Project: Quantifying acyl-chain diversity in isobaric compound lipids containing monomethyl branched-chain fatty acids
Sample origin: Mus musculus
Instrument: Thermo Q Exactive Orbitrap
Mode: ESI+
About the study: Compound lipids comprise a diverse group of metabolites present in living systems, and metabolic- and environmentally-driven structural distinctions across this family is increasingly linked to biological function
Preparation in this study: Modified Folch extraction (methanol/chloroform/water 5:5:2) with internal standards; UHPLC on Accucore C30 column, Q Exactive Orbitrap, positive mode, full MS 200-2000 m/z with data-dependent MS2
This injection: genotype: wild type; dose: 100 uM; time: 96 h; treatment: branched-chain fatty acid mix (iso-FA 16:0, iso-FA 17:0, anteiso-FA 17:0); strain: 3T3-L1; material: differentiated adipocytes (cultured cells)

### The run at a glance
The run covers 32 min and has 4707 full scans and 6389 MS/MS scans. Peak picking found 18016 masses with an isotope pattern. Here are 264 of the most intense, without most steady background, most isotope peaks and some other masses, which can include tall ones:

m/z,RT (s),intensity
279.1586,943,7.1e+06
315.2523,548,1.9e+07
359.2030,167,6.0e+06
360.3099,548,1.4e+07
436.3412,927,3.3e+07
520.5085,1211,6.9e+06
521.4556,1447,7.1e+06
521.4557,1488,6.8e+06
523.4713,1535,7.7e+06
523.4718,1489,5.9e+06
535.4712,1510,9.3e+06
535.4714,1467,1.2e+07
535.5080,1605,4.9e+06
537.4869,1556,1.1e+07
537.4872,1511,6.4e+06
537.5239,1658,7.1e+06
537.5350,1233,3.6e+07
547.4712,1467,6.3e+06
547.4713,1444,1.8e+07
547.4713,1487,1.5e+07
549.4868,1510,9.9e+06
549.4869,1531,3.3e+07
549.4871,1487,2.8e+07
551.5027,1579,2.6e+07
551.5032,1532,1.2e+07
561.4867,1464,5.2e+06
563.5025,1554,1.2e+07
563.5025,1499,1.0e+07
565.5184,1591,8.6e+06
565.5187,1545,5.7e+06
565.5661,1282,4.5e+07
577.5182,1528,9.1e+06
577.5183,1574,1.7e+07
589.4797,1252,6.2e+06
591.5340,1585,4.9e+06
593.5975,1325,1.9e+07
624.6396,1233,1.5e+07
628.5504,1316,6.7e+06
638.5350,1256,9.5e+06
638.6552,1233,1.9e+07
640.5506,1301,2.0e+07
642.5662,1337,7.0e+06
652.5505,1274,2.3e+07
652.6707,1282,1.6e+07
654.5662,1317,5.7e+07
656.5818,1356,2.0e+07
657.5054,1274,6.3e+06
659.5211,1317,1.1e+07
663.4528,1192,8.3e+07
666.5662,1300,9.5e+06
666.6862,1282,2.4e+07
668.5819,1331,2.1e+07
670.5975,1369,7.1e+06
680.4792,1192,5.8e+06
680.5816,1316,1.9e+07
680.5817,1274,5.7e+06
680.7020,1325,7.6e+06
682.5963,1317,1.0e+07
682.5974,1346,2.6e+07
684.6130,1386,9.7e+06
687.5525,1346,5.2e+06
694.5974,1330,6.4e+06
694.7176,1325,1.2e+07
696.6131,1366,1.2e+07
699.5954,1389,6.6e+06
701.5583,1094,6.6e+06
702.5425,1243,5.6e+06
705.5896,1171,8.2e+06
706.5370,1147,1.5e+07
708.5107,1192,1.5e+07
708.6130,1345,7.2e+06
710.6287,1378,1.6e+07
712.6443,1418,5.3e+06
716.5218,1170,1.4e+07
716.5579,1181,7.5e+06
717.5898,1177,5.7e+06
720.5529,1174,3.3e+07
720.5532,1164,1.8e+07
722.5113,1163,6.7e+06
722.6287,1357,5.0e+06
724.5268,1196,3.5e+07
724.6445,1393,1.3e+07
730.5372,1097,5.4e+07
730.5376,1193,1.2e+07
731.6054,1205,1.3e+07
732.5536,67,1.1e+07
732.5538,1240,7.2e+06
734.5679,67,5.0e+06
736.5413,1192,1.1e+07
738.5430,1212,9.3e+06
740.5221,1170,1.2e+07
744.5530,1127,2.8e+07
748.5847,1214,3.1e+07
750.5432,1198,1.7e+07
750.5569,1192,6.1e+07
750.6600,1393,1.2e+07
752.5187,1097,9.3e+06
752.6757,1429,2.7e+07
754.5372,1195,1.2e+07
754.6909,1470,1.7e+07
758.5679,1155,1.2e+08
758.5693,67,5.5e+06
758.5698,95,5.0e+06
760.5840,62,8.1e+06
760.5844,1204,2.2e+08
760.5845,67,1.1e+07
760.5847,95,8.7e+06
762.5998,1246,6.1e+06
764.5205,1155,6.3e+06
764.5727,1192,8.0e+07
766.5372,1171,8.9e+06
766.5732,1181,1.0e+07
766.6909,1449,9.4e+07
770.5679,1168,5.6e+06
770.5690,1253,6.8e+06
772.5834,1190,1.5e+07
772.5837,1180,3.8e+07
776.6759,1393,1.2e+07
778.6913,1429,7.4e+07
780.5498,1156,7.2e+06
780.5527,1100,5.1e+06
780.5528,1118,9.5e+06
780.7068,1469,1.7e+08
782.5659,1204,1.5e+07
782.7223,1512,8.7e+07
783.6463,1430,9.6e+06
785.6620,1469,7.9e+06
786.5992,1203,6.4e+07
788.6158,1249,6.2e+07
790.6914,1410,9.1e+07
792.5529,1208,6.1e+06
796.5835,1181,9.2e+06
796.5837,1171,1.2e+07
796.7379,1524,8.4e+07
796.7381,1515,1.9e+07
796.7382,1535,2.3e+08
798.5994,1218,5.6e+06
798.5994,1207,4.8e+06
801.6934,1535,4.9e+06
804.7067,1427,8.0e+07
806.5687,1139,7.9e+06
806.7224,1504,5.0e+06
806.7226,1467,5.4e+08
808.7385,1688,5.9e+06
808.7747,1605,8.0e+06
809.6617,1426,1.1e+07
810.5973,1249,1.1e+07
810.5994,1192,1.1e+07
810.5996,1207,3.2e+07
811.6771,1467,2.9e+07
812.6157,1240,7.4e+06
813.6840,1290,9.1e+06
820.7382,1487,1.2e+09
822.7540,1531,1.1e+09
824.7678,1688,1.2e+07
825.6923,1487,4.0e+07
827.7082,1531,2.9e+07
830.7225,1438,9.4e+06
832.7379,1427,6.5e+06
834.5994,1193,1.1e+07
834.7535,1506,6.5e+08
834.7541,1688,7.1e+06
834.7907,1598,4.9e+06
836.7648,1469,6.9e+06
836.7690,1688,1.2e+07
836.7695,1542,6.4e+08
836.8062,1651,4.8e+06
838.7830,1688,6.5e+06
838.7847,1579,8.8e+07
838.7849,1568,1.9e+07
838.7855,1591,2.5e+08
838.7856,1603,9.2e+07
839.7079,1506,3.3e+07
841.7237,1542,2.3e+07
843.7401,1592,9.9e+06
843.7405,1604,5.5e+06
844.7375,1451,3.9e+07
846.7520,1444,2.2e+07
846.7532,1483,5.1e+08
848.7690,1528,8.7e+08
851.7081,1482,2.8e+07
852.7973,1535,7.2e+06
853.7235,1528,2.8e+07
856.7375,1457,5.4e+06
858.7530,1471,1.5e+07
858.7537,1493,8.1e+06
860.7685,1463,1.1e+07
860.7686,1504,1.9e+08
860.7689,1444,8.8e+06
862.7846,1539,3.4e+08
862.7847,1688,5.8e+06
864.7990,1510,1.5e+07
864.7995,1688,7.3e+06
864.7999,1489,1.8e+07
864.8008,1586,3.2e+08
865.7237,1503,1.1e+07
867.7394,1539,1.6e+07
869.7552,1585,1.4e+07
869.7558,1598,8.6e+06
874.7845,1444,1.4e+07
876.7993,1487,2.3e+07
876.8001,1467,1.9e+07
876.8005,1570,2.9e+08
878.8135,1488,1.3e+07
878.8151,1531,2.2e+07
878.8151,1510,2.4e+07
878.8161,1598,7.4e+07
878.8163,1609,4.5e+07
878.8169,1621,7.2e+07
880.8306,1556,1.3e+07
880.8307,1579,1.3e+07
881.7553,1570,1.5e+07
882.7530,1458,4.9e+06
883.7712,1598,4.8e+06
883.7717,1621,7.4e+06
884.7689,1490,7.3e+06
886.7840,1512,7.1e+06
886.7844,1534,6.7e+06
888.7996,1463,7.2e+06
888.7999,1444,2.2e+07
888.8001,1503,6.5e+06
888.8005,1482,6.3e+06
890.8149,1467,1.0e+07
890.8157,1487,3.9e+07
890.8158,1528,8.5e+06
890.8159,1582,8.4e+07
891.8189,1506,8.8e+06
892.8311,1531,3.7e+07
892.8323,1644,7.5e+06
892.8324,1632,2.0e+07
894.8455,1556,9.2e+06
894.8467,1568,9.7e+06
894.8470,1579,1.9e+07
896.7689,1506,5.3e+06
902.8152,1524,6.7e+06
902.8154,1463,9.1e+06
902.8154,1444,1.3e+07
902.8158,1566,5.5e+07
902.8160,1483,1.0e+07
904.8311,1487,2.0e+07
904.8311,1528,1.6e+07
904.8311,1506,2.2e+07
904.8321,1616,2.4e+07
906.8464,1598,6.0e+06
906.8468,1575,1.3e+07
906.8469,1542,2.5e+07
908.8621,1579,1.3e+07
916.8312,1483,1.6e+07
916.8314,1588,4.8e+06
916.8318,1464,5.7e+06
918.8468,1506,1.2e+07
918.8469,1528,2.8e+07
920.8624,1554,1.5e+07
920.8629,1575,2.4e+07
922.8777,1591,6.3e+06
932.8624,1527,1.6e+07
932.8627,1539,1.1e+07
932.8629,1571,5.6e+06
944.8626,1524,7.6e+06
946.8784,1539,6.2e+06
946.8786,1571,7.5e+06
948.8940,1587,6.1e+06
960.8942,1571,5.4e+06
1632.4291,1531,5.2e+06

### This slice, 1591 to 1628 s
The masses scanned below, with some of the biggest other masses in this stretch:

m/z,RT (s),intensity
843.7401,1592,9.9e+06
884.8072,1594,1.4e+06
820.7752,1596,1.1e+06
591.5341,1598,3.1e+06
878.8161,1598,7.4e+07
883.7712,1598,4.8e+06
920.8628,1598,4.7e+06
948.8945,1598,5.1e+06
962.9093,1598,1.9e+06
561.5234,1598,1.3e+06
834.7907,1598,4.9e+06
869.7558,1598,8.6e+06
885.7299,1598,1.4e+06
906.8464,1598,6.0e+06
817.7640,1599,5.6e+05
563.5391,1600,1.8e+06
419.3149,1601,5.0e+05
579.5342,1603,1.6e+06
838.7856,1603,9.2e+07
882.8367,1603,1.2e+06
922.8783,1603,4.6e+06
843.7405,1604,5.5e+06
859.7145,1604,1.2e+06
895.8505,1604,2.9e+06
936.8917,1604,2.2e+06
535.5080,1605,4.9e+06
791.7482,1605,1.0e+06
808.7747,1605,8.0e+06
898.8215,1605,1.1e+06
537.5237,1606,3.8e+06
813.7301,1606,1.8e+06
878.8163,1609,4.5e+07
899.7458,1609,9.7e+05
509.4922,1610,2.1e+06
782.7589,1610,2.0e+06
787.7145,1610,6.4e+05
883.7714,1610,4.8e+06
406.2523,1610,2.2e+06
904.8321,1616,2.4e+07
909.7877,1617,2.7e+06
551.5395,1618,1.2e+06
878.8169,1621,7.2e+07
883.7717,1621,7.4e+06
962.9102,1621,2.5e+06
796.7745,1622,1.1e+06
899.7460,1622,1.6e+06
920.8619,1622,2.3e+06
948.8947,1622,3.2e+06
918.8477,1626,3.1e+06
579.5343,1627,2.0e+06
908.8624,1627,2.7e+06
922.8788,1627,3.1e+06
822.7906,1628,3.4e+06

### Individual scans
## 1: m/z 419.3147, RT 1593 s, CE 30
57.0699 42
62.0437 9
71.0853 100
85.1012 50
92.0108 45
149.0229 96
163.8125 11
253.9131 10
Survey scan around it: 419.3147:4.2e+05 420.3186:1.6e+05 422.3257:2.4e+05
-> C26H43O4+; most likely C26H42O4 as [M+H]+. No structure assigned. Class: Benzene and substituted derivatives.
Peak formulas, by exact mass: 149.0229: C8H5O3+; 85.1012: C6H13+; 71.0853: C5H11+; 57.0699: C4H9+

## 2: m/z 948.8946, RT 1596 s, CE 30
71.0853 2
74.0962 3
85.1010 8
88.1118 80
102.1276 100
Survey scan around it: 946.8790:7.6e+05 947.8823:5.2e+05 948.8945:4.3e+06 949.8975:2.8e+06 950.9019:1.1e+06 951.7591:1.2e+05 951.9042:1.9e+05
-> Ion formula probably C60H118NO6+.
Peak formulas, by exact mass: 85.1010: C6H13+

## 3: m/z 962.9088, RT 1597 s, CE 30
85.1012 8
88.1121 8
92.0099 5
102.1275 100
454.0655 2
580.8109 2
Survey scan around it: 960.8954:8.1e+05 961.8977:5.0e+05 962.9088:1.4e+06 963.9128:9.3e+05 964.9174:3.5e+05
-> Ion formula probably C61H120NO6+.
Peak formulas, by exact mass: 85.1012: C6H13+

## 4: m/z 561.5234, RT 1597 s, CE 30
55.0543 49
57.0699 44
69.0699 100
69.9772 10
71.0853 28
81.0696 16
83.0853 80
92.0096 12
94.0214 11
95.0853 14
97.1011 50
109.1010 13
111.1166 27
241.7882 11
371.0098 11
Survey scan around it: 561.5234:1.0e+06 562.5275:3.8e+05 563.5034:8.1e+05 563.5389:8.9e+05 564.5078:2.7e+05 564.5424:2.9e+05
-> Ion formula probably C37H69O3+. This ion alone may not settle the call.
Peak formulas, by exact mass: 111.1166: C8H15+; 109.1010: C8H13+; 97.1011: C7H13+; 95.0853: C7H11+; 83.0853: C6H11+; 81.0696: C6H9+; 71.0853: C5H11+; 69.0699: C5H9+; 57.0699: C4H9+; 55.0543: C4H7+

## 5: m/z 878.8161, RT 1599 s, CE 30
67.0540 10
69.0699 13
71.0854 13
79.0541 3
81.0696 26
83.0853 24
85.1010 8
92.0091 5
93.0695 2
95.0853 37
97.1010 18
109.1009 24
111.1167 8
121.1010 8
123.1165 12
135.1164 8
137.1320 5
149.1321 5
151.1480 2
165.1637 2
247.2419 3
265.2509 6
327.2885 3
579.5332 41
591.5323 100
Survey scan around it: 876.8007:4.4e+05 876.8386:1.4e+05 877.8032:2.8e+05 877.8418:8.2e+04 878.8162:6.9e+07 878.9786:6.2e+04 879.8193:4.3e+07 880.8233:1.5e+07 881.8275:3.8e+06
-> Level 3: TG 52:1 | C55H104O6 | [M+NH4]+.
Peak formulas, by exact mass: 591.5323: C38H71O4+; 579.5332: C37H71O4+; 149.1321: C11H17+; 137.1320: C10H17+; 135.1164: C10H15+; 123.1165: C9H15+; 121.1010: C9H13+; 111.1167: C8H15+; 109.1009: C8H13+; 97.1010: C7H13+; 95.0853: C7H11+; 85.1010: C6H13+; 83.0853: C6H11+; 81.0696: C6H9+; 71.0854: C5H11+; 69.0699: C5H9+; 67.0540: C5H7+

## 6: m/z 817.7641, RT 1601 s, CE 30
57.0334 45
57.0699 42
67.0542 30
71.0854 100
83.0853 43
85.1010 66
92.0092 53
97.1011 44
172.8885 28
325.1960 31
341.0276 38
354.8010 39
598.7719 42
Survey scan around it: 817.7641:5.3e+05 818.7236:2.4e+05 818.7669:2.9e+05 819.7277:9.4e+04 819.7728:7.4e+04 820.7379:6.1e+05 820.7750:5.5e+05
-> Ion formula probably C53H101O5+. Class: Glycerolipids.
Peak formulas, by exact mass: 97.1011: C7H13+; 85.1010: C6H13+; 83.0853: C6H11+; 71.0854: C5H11+; 67.0542: C5H7+; 57.0699: C4H9+; 57.0334: C3H5O+

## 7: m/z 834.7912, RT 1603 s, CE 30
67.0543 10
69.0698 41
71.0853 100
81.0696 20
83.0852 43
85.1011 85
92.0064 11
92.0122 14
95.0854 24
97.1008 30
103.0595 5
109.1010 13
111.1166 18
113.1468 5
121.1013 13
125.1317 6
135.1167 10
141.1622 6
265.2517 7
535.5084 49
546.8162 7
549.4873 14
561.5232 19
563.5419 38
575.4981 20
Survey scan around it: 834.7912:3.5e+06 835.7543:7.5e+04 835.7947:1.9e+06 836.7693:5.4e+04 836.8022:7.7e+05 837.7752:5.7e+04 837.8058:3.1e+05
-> C53H104NO5+; most likely C53H100O5 as [M+NH4]+. No structure assigned. Class: Glycerolipids.
Peak formulas, by exact mass: 561.5232: C37H69O3+; 549.4873: C35H65O4+; 535.5084: C35H67O3+; 265.2517: C18H33O+; 135.1167: C10H15+; 125.1317: C9H17+; 121.1013: C9H13+; 111.1166: C8H15+; 109.1010: C8H13+; 97.1008: C7H13+; 95.0854: C7H11+; 85.1011: C6H13+; 83.0852: C6H11+; 81.0696: C6H9+; 71.0853: C5H11+; 69.0698: C5H9+; 67.0543: C5H7+

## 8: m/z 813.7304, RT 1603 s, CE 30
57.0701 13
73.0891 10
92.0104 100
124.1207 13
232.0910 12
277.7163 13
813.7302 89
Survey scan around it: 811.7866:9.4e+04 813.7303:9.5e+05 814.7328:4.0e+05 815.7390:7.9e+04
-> Ion formula probably C51H98NaO5+.
Peak formulas, by exact mass: 813.7302: C51H98NaO5+ precursor; 57.0701: C4H9+

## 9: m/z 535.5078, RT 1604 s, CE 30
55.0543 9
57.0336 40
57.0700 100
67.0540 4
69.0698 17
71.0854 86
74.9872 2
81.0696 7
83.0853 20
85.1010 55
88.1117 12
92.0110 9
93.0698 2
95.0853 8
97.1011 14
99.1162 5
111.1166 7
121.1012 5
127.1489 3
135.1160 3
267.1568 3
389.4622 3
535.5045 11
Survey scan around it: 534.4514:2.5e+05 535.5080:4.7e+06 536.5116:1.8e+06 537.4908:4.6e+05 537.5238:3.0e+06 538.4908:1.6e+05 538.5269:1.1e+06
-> Level 4: C35H67O3+.
Peak formulas, by exact mass: 535.5045: C35H67O3+ precursor; 121.1012: C9H13+; 111.1166: C8H15+; 99.1162: C7H15+; 97.1011: C7H13+; 95.0853: C7H11+; 85.1010: C6H13+; 83.0853: C6H11+; 81.0696: C6H9+; 71.0854: C5H11+; 69.0698: C5H9+; 67.0540: C5H7+; 57.0700: C4H9+; 57.0336: C3H5O+; 55.0543: C4H7+

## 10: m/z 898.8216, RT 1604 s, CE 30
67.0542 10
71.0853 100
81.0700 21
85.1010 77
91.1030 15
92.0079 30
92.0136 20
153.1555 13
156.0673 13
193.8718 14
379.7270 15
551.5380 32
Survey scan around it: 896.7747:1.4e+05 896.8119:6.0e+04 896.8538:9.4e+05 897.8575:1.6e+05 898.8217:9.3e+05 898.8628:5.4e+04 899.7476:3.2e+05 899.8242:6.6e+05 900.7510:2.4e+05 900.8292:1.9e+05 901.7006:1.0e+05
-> By mass alone: 85.1010 C6H13+, 81.0700 C6H9+, 71.0853 C5H11+, 67.0542 C5H7+.

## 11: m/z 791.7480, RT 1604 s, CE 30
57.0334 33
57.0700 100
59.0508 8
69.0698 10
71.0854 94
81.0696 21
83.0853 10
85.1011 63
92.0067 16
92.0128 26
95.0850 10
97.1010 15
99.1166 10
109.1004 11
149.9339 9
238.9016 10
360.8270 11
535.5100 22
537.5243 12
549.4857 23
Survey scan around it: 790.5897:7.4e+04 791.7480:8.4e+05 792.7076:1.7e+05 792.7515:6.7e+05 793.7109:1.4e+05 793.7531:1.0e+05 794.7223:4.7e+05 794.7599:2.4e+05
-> Appears at about the same time as scan 8, and together they fit one molecule, C51H98O5, as [M+Na]+ there and [M+H]+ here. So this ion is probably C51H99O5+.
Peak formulas, by exact mass: 549.4857: C35H65O4+; 537.5243: C35H69O3+; 109.1004: C8H13+; 99.1166: C7H15+; 97.1010: C7H13+; 95.0850: C7H11+; 85.1011: C6H13+; 83.0853: C6H11+; 81.0696: C6H9+; 71.0854: C5H11+; 69.0698: C5H9+; 57.0700: C4H9+; 57.0334: C3H5O+

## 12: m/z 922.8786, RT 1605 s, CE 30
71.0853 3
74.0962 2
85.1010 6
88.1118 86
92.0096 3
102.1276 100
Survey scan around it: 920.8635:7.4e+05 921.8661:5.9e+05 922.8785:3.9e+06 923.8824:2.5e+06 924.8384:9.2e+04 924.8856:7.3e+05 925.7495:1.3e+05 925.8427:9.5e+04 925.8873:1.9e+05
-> Ion formula probably C58H116NO6+.
Peak formulas, by exact mass: 85.1010: C6H13+

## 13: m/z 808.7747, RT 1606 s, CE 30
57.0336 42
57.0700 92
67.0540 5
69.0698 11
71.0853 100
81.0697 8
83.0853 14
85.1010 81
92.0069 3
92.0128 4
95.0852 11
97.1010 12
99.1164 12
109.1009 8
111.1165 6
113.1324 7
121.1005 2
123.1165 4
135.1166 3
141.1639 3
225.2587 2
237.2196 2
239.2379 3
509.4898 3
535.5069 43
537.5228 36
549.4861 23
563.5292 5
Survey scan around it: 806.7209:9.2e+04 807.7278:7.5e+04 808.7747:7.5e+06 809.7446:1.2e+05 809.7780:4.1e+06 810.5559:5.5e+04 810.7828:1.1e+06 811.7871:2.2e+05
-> Comes out with scan 8, and the two masses fit one molecule, C51H98O5, as [M+Na]+ there and [M+NH4]+ here. The ion is then C51H102NO5+.
Peak formulas, by exact mass: 537.5228: C35H69O3+; 535.5069: C35H67O3+; 123.1165: C9H15+; 113.1324: C8H17+; 111.1165: C8H15+; 109.1009: C8H13+; 99.1164: C7H15+; 97.1010: C7H13+; 95.0852: C7H11+; 85.1010: C6H13+; 83.0853: C6H11+; 81.0697: C6H9+; 71.0853: C5H11+; 69.0698: C5H9+; 67.0540: C5H7+; 57.0700: C4H9+; 57.0336: C3H5O+

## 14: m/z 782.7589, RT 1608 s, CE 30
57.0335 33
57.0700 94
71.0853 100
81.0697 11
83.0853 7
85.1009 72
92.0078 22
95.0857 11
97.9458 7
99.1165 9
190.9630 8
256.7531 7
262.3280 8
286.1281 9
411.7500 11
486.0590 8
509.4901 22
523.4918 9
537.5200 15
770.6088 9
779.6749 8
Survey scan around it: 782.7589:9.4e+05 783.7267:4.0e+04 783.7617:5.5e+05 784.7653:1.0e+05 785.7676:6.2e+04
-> C49H100NO5+; most likely C49H96O5 as [M+NH4]+. No structure assigned. Class: Glycerolipids.
Peak formulas, by exact mass: 509.4901: C33H65O3+; 99.1165: C7H15+; 95.0857: C7H11+; 85.1009: C6H13+; 83.0853: C6H11+; 81.0697: C6H9+; 71.0853: C5H11+; 57.0700: C4H9+; 57.0335: C3H5O+

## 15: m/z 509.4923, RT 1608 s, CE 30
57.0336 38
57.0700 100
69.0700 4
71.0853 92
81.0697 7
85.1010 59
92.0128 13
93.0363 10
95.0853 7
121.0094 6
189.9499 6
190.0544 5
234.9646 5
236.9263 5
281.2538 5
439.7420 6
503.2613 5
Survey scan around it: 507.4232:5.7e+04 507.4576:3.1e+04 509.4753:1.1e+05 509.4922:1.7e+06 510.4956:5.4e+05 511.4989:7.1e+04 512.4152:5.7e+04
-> Ion formula probably C33H65O3+.
Peak formulas, by exact mass: 95.0853: C7H11+; 85.1010: C6H13+; 81.0697: C6H9+; 71.0853: C5H11+; 69.0700: C5H9+; 57.0700: C4H9+; 57.0336: C3H5O+

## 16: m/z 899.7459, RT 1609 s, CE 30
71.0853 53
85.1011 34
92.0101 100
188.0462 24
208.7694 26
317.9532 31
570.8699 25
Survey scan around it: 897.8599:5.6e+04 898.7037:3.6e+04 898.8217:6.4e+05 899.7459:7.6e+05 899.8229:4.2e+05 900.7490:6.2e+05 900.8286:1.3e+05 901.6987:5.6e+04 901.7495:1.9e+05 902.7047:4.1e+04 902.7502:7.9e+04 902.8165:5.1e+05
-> Ion formula probably C55H104KO6+.
Peak formulas, by exact mass: 85.1011: C6H13+; 71.0853: C5H11+

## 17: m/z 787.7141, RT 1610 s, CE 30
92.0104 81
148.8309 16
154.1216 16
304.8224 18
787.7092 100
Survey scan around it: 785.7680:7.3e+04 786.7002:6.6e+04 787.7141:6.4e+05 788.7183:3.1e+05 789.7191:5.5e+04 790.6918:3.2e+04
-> Elutes with scan 14, and the two masses fit one molecule, C49H96O5, as [M+NH4]+ there and [M+Na]+ here. So this ion is probably C49H96NaO5+.

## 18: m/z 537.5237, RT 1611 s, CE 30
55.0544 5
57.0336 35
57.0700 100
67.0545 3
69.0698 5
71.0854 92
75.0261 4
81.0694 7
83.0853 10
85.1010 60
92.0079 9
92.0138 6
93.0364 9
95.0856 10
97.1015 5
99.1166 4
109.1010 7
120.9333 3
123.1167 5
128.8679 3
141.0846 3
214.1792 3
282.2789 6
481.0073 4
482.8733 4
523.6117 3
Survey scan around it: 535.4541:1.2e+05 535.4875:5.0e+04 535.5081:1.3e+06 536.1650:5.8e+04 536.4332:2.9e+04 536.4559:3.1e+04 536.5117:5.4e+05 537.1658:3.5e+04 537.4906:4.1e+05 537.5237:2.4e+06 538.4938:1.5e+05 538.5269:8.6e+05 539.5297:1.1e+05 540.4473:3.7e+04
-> Appears at about the same time as scan 13, which has this ion among its fragments, so it may be a piece broken off in the ion source. Going by this scan only: Ion formula probably C35H69O3+.
Peak formulas, by exact mass: 123.1167: C9H15+; 109.1010: C8H13+; 97.1015: C7H13+; 95.0856: C7H11+; 85.1010: C6H13+; 83.0853: C6H11+; 81.0694: C6H9+; 71.0854: C5H11+; 69.0698: C5H9+; 57.0700: C4H9+; 57.0336: C3H5O+; 55.0544: C4H7+

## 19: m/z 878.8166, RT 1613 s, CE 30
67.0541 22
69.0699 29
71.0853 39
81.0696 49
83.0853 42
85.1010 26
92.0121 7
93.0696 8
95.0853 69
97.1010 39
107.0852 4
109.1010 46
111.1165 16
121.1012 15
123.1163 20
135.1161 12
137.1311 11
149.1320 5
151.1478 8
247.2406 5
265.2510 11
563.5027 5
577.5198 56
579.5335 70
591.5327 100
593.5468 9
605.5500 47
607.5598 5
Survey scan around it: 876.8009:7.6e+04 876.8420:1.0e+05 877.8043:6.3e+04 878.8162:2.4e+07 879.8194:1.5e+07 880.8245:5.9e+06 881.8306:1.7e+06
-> Comes out with scan 16, and together they fit one molecule, C55H104O6, as [M+K]+ there and [M+NH4]+ here. triacylglycerol; TG 52:1; C55H104O6; [M+NH4]+.
Peak formulas, by exact mass: 605.5500: C39H73O4+; 591.5327: C38H71O4+; 579.5335: C37H71O4+; 563.5027: C36H67O4+; 265.2510: C18H33O+; 247.2406: C18H31+; 151.1478: C11H19+; 149.1320: C11H17+; 135.1161: C10H15+; 123.1163: C9H15+; 121.1012: C9H13+; 111.1165: C8H15+; 109.1010: C8H13+; 107.0852: C8H11+; 97.1010: C7H13+; 95.0853: C7H11+; 93.0696: C7H9+; 85.1010: C6H13+; 83.0853: C6H11+; 81.0696: C6H9+; 71.0853: C5H11+; 69.0699: C5H9+; 67.0541: C5H7+

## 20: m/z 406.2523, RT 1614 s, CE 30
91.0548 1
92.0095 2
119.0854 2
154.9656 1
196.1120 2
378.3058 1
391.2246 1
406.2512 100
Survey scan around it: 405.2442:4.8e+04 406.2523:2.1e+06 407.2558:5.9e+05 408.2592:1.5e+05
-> [M+H]+ of C30H31N; best candidate, uncertain: diAMS, CC(C)(c1ccccc1)c1ccc(Nc2ccc(C(C)(C)c3ccccc3)cc2)cc1. Class: Benzene and substituted derivatives.
Chance of each structure for C30H31N [M+H]+: 0.68 diAMS, CC(C)(c1ccccc1)c1ccc(Nc2ccc(C(C)(C)c3ccccc3)cc2)cc1; 0.32 other
Peak formulas, by exact mass: 406.2512: C30H32N+ precursor; 196.1120: C14H14N+; 119.0854: C9H11+; 91.0548: C7H7+

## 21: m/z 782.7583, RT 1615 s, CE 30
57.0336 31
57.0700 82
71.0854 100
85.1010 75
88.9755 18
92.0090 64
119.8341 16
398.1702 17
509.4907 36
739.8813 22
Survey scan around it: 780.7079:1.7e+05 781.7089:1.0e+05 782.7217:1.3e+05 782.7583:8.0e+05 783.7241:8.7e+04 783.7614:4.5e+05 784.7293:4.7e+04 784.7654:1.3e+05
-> C49H100NO5+; most likely C49H96O5 as [M+NH4]+. No structure assigned. Class: Glycerolipids.
Peak formulas, by exact mass: 509.4907: C33H65O3+; 85.1010: C6H13+; 71.0854: C5H11+; 57.0700: C4H9+; 57.0336: C3H5O+

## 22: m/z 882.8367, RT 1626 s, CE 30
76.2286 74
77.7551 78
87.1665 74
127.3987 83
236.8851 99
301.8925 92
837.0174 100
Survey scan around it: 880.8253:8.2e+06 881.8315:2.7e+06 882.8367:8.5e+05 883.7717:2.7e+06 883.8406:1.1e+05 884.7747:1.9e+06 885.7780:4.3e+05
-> Ion formula probably C55H110NO6+. What was isolated is the M+2 isotope of that ion.

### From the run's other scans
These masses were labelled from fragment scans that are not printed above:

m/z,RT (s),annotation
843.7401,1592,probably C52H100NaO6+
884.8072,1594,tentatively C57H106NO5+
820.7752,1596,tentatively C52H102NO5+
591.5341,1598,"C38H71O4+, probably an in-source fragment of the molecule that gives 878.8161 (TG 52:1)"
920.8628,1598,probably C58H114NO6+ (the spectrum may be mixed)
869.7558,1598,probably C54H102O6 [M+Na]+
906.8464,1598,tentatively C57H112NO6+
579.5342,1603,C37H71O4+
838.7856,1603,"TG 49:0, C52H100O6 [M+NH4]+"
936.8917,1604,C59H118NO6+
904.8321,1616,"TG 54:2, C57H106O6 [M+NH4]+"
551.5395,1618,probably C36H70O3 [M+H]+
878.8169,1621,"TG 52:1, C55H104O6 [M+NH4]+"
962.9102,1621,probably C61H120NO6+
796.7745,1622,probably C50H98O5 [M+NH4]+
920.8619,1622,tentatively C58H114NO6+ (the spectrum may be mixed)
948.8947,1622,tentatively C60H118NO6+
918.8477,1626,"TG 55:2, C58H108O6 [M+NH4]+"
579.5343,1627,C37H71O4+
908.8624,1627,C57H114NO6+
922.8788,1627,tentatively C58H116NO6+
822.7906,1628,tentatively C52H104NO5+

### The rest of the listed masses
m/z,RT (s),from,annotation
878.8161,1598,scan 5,"TG 52:1, C55H104O6 [M+NH4]+"
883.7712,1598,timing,probably [M+Na]+ of the molecule that gives 878.8161 (TG 52:1)
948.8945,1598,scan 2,tentatively C60H118NO6+
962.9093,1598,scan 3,tentatively C61H120NO6+
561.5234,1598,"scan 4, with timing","C37H69O3+, probably an in-source fragment of the molecule that gives 834.7907 (C53H100O5)"
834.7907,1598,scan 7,probably C53H100O5 [M+NH4]+
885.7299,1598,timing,probably [M+K]+ of the molecule that gives 869.7558 (C54H102O6)
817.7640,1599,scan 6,tentatively C53H101O5+
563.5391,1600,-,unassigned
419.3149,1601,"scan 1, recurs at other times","probably C26H42O4 [M+H]+ (perhaps background, or a peak's tail)"
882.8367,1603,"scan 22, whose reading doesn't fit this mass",unassigned
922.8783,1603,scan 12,tentatively C58H116NO6+
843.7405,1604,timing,probably [M+Na]+ of the molecule that gives 838.7856 (TG 49:0)
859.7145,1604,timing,probably [M+K]+ of the molecule that gives 838.7856 (TG 49:0)
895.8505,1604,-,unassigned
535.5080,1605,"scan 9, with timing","C35H67O3+, probably an in-source fragment of the molecule that gives 808.7747 (C51H98O5)"
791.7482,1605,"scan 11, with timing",probably [M+H]+ of the molecule that gives 808.7747 (C51H98O5)
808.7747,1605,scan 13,probably C51H98O5 [M+NH4]+
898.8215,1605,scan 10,unassigned
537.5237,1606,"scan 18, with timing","C35H69O3+, probably an in-source fragment of the molecule that gives 808.7747 (C51H98O5)"
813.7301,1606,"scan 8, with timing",probably [M+Na]+ of the molecule that gives 808.7747 (C51H98O5)
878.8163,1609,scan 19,"TG 52:1, C55H104O6 [M+NH4]+"
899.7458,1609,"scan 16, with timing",probably [M+K]+ of the molecule that gives 878.8163 (TG 52:1)
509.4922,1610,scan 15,tentatively C33H65O3+
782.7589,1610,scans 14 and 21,probably C49H96O5 [M+NH4]+
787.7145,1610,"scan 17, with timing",probably [M+Na]+ of the molecule that gives 782.7589 (C49H96O5)
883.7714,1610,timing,probably [M+Na]+ of the molecule that gives 878.8163 (TG 52:1)
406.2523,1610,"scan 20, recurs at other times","tentatively diAMS, C30H31N [M+H]+, usually a lab contaminant (perhaps background, or a peak's tail)"
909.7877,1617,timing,probably [M+Na]+ of the molecule that gives 904.8321 (TG 54:2)
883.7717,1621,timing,probably [M+Na]+ of the molecule that gives 878.8169 (TG 52:1)
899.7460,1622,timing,probably [M+K]+ of the molecule that gives 878.8169 (TG 52:1)

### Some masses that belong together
- At 1598 s, 3 masses probably come from one molecule, TG 52:1 (C55H104O6): 878.8161 [M+NH4]+, 883.7712 [M+Na]+ and 591.5341 fragment.
- At 1598 s, 2 masses probably come from one molecule, C53H100O5: 834.7907 [M+NH4]+ and 561.5234 fragment.
- At 1598 s, 2 masses probably come from one molecule, C54H102O6: 869.7558 [M+Na]+ and 885.7299 [M+K]+.
- At 1603 s, 3 masses probably come from one molecule, TG 49:0 (C52H100O6): 838.7856 [M+NH4]+, 843.7405 [M+Na]+ and 859.7145 [M+K]+.
- At 1605 s, 5 masses probably come from one molecule, C51H98O5: 808.7747 [M+NH4]+, 791.7482 [M+H]+, 813.7301 [M+Na]+, 535.5080 fragment and 537.5237 fragment.
- At 1609 s, 3 masses probably come from one molecule, TG 52:1 (C55H104O6): 878.8163 [M+NH4]+, 883.7714 [M+Na]+ and 899.7458 [M+K]+.
- At 1610 s, 2 masses probably come from one molecule, C49H96O5: 782.7589 [M+NH4]+ and 787.7145 [M+Na]+.
- At 1616 s, 2 masses probably come from one molecule, TG 54:2 (C57H106O6): 904.8321 [M+NH4]+ and 909.7877 [M+Na]+.
- At 1621 s, 3 masses probably come from one molecule, TG 52:1 (C55H104O6): 878.8169 [M+NH4]+, 883.7717 [M+Na]+ and 899.7460 [M+K]+.